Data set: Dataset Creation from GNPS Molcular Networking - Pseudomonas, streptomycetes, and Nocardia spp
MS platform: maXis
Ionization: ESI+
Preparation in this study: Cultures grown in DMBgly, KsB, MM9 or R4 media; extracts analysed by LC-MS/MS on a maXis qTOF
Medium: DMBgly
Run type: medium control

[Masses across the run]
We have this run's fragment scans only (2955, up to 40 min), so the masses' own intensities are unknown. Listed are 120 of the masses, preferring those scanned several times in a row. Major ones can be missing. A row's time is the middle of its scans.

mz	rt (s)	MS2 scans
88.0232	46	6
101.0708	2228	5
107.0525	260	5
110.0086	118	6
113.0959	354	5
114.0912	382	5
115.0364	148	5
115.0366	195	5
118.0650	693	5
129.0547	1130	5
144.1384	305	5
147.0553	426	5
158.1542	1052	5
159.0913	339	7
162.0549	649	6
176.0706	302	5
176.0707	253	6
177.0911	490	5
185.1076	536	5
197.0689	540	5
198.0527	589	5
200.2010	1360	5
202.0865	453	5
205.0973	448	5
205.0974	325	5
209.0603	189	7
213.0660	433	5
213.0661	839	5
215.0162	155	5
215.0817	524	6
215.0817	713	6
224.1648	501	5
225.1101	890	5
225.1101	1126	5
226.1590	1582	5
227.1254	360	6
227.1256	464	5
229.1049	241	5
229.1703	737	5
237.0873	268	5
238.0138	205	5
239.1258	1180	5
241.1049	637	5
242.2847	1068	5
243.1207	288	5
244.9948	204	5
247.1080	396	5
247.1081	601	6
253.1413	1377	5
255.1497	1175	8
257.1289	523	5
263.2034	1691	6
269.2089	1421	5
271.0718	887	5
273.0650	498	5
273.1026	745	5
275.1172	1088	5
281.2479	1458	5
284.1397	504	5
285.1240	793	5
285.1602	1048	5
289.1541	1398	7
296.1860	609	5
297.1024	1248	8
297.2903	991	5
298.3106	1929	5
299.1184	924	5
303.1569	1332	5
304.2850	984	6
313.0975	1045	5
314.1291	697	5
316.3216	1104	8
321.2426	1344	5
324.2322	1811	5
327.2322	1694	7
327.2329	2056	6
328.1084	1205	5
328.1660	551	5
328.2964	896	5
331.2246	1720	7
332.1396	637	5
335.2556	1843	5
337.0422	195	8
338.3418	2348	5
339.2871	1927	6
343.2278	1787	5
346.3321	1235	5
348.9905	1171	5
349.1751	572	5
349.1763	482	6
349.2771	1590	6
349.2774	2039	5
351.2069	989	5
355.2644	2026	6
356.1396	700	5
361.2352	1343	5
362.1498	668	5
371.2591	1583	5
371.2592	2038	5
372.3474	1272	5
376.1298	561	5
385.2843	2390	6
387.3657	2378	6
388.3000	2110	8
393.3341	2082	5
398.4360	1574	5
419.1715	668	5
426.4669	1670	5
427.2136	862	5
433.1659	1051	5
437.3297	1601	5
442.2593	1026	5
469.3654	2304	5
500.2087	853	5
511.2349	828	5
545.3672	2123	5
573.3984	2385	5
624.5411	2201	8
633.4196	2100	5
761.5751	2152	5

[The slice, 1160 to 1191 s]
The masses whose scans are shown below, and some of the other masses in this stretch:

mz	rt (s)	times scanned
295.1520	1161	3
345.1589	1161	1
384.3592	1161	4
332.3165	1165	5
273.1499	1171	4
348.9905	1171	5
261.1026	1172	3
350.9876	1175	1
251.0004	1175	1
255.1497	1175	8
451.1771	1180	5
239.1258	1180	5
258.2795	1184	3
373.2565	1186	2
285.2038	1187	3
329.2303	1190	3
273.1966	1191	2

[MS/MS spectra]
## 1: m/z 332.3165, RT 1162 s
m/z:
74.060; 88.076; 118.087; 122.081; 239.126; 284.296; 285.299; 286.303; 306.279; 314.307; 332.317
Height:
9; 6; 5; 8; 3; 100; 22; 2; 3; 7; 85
Ion C19H42NO3+, likely [M+H]+ of C19H41NO3; structure open.
Chance of each structure for C19H41NO3 [M+H]+: CCCCCCCCCCCCCCC[N+]([O-])(CCO)CCO (in silico): 0.20; none of these: 0.80
Peak formulas, by exact mass: m/z 332.317 precursor; m/z 314.307 C19H40NO2+ (H2O lost); m/z 284.296 C18H38NO+ (CH4O2 lost); m/z 122.081 C4H12NO3+; m/z 118.087 C5H12NO2+; m/z 88.076 C4H10NO+; m/z 74.060 C3H8NO+

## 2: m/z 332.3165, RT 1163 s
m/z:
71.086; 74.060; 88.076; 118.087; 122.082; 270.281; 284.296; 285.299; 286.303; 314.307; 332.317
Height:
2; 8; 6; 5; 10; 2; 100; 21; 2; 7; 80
Ion C19H42NO3+, likely [M+H]+ of C19H41NO3; structure open.
Chance of each structure for C19H41NO3 [M+H]+: CCCCCCCCCCCCCCC[N+]([O-])(CCO)CCO (in silico): 0.20; none of these: 0.80
Peak formulas, by exact mass: m/z 332.317 precursor; m/z 314.307 C19H40NO2+ (H2O lost); m/z 284.296 C18H38NO+ (CH4O2 lost); m/z 122.082 C4H12NO3+; m/z 118.087 C5H12NO2+; m/z 88.076 C4H10NO+; m/z 74.060 C3H8NO+

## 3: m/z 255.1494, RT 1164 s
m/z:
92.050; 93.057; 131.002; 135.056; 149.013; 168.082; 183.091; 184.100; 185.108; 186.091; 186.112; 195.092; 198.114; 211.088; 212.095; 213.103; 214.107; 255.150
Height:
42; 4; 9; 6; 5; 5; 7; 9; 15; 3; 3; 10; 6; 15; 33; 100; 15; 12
The ion is C16H19N2O+.
Peak formulas, by exact mass: m/z 255.150 precursor; m/z 213.103 C13H13N2O+ (C3H6 lost); m/z 212.095 C13H12N2O+•; m/z 211.088 C13H11N2O+ (C3H8 lost); m/z 195.092 C13H11N2+ (C3H8O lost); m/z 185.108 C12H13N2+ (C4H6O lost); m/z 183.091 C12H11N2+ (C4H8O lost); m/z 168.082 C12H10N+ (C4H9NO lost); m/z 135.056 C7H7N2O+; m/z 92.050 C6H6N+

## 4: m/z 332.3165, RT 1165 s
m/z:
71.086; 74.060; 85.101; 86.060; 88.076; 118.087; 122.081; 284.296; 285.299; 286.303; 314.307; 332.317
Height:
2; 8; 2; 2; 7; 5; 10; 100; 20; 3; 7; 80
Ion C19H42NO3+, likely [M+H]+ of C19H41NO3; structure open.
Chance of each structure for C19H41NO3 [M+H]+: CCCCCCCCCCCCCCC[N+]([O-])(CCO)CCO (in silico): 0.20; none of these: 0.80
Peak formulas, by exact mass: m/z 332.317 precursor; m/z 314.307 C19H40NO2+ (H2O lost); m/z 284.296 C18H38NO+ (CH4O2 lost); m/z 122.081 C4H12NO3+; m/z 118.087 C5H12NO2+; m/z 88.076 C4H10NO+; m/z 74.060 C3H8NO+

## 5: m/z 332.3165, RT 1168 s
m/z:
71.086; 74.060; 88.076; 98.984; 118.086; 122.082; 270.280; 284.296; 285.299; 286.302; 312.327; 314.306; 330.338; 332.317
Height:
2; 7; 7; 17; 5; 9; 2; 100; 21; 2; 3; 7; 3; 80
Ion C19H42NO3+, likely [M+H]+ of C19H41NO3; structure open. This scan alone may not settle the call.
Chance of each structure for C19H41NO3 [M+H]+: CCCCCCCCCCCCCCC[N+]([O-])(CCO)CCO (in silico): 0.15; none of these: 0.85
Peak formulas, by exact mass: m/z 332.317 precursor; m/z 314.306 C19H40NO2+ (H2O lost); m/z 284.296 C18H38NO+ (CH4O2 lost); m/z 122.082 C4H12NO3+; m/z 118.086 C5H12NO2+; m/z 88.076 C4H10NO+; m/z 74.060 C3H8NO+

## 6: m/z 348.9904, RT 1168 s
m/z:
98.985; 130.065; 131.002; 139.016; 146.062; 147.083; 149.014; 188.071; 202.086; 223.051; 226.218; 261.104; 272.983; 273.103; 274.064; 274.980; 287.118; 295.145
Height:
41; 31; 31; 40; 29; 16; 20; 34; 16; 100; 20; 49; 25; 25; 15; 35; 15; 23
Unassigned.

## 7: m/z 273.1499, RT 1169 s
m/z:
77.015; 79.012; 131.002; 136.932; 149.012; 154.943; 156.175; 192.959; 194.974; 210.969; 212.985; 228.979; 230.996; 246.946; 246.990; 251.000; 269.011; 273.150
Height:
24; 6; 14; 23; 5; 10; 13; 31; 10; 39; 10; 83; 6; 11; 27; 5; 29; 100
By mass alone: 156.175 C10H22N+.

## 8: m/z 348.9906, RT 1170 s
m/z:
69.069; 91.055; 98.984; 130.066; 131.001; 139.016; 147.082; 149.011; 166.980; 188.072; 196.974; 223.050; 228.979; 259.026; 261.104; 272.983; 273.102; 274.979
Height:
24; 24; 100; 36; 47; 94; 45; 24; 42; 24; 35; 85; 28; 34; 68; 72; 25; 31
By mass alone: 130.066 C9H8N+, 91.055 C7H7+. Commonly read as 130.066 (indole methylene), 91.055 (benzyl or tropylium), though other structures fit.

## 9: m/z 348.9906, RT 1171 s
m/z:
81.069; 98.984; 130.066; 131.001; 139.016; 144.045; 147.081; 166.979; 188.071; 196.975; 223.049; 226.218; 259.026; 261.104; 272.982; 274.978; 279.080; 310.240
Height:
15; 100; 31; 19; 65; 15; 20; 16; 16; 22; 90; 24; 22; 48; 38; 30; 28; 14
Ion formula probably C9H18Cl3NaO4P+. This spectrum alone may not be enough to confirm it.

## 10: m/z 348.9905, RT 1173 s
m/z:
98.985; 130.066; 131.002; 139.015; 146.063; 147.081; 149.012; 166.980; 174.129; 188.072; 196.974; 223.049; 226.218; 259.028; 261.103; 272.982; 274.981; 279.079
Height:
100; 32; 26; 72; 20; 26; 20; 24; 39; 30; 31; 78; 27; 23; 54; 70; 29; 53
By mass alone: 130.066 C9H8N+. Commonly read as 130.066 (indole methylene), though other structures fit.

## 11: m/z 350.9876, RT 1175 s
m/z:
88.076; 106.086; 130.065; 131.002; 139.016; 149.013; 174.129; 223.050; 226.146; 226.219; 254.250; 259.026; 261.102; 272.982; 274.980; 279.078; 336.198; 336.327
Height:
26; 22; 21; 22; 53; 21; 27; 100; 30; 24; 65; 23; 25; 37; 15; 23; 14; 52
By mass alone: 106.086 C4H12NO2+, 88.076 C4H10NO+.

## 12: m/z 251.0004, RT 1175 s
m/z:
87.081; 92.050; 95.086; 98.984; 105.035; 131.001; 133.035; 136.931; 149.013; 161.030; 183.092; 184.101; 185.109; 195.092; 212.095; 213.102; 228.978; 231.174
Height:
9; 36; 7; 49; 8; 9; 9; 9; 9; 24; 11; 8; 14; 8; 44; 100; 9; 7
Not annotated.

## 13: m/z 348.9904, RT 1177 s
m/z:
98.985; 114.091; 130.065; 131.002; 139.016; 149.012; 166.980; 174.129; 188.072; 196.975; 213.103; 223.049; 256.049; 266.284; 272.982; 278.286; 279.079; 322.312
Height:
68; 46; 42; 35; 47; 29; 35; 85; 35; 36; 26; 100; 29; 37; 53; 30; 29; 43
By mass alone: 130.065 C9H8N+, 114.091 C6H12NO+. Commonly read as 130.065 (indole methylene), though other structures fit.

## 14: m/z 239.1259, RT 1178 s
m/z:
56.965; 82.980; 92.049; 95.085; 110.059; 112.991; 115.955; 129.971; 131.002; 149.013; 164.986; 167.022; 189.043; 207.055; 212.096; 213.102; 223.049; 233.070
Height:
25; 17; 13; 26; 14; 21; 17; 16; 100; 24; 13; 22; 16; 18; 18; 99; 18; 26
By mass alone: 95.085 C7H11+, 92.049 C6H6N+.

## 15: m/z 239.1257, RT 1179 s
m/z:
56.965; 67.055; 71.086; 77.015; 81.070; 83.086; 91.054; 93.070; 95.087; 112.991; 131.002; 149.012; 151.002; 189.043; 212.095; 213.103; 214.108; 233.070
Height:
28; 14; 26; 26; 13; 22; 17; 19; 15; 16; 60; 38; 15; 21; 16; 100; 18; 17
Ion formula probably C11H20NaO4+. This spectrum alone may not be enough to confirm it. Some main peaks are unassigned, so the spectrum may be mixed.

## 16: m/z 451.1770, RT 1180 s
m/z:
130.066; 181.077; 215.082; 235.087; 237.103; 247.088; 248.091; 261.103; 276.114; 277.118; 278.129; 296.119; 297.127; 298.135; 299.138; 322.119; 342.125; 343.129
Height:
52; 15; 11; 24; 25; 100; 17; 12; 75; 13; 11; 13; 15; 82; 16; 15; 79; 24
Ion C27H23N4O3+, likely [M+H]+ of C27H22N4O3; structure open.
Peak formulas, by exact mass: m/z 342.125 C21H16N3O2+; m/z 322.119 C18H16N3O3+; m/z 298.135 C20H16N3+; m/z 297.127 C20H15N3+•; m/z 296.119 C20H14N3+; m/z 278.129 C17H16N3O+; m/z 276.114 C17H14N3O+; m/z 261.103 C17H13N2O+; m/z 247.088 C16H11N2O+; m/z 237.103 C15H13N2O+; m/z 235.087 C15H11N2O+; m/z 215.082 C12H11N2O2+; m/z 181.077 C12H9N2+; m/z 130.066 C9H8N+

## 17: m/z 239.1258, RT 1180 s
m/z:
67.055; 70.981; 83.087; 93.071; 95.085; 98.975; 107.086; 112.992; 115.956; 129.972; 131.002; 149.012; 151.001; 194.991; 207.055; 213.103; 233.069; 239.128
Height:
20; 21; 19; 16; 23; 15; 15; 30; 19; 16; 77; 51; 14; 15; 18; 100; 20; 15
By mass alone: 95.085 C7H11+, 67.055 C5H7+.

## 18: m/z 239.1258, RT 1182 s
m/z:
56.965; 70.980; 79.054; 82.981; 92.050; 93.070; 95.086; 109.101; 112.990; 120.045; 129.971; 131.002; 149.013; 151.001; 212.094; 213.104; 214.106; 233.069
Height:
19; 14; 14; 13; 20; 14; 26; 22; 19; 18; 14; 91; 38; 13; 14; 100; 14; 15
Ion formula probably C11H20NaO4+. This spectrum alone may not be enough to confirm it. Some main peaks are unassigned, so the spectrum may be mixed.

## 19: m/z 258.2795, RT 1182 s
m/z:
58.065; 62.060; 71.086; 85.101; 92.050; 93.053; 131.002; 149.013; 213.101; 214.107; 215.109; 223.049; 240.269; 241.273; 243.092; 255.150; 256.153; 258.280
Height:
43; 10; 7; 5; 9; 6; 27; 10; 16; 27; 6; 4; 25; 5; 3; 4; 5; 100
Ion formula probably C16H36NO+.

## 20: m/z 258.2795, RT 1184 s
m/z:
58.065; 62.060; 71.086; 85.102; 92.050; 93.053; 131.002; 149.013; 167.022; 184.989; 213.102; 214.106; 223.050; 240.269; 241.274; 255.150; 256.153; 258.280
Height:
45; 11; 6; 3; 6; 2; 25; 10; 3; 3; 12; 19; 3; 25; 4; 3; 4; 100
The ion is C16H36NO+.
Peak formulas, by exact mass: m/z 258.280 precursor; m/z 240.269 C16H34N+ (H2O lost); m/z 85.102 C6H13+; m/z 71.086 C5H11+; m/z 62.060 C2H8NO+; m/z 58.065 C3H8N+

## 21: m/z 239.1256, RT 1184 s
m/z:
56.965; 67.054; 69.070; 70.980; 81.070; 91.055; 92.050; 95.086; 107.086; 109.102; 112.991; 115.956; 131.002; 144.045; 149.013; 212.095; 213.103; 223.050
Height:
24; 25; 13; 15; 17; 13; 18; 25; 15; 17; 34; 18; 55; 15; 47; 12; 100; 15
Ion formula probably C11H20NaO4+. This spectrum alone may not be enough to confirm it. Some main peaks are unassigned, so the spectrum may be mixed.

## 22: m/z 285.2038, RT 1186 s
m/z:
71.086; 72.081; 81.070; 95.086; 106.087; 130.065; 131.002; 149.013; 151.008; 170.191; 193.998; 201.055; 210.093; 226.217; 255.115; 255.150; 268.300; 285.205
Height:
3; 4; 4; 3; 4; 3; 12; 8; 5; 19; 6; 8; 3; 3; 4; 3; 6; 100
By mass alone: 106.087 C4H12NO2+, 81.070 C6H9+, 72.081 C4H10N+, 71.086 C5H11+.

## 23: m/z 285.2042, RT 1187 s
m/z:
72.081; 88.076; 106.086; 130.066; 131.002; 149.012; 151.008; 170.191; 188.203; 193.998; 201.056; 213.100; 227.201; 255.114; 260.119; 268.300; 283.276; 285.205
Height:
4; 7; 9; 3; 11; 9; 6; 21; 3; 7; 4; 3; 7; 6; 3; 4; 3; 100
By mass alone: 106.086 C4H12NO2+, 72.081 C4H10N+.

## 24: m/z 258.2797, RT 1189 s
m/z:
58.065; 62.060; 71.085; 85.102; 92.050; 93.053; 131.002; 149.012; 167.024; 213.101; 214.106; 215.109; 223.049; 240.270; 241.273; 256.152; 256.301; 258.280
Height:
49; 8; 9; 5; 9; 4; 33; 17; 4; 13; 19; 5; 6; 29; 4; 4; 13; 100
Ion C16H36NO+, likely [M+H]+ of C16H35NO; structure open.

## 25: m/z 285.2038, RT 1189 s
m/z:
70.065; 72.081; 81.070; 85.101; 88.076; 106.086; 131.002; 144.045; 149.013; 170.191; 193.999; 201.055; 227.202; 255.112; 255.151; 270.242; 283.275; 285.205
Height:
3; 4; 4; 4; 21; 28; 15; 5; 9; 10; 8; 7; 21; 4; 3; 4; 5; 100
By mass alone: 106.086 C4H12NO2+, 85.101 C6H13+, 81.070 C6H9+, 72.081 C4H10N+, 70.065 C4H8N+.

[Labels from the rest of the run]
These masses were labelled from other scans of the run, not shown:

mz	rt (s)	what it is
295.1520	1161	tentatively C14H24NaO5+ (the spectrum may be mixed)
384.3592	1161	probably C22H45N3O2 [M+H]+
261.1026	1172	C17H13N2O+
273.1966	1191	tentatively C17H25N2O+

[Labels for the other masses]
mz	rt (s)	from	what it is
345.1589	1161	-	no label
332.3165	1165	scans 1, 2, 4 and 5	probably C19H41NO3 [M+H]+
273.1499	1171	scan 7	no label
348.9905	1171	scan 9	tentatively C9H18Cl3NaO4P+
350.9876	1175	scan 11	no label
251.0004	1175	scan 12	no label
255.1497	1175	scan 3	C16H19N2O+
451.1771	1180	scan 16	probably C27H22N4O3 [M+H]+
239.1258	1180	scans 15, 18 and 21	tentatively C11H20NaO4+ (the spectrum may be mixed)
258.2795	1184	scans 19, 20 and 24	probably C16H35NO [M+H]+
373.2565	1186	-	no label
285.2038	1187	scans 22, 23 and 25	no label
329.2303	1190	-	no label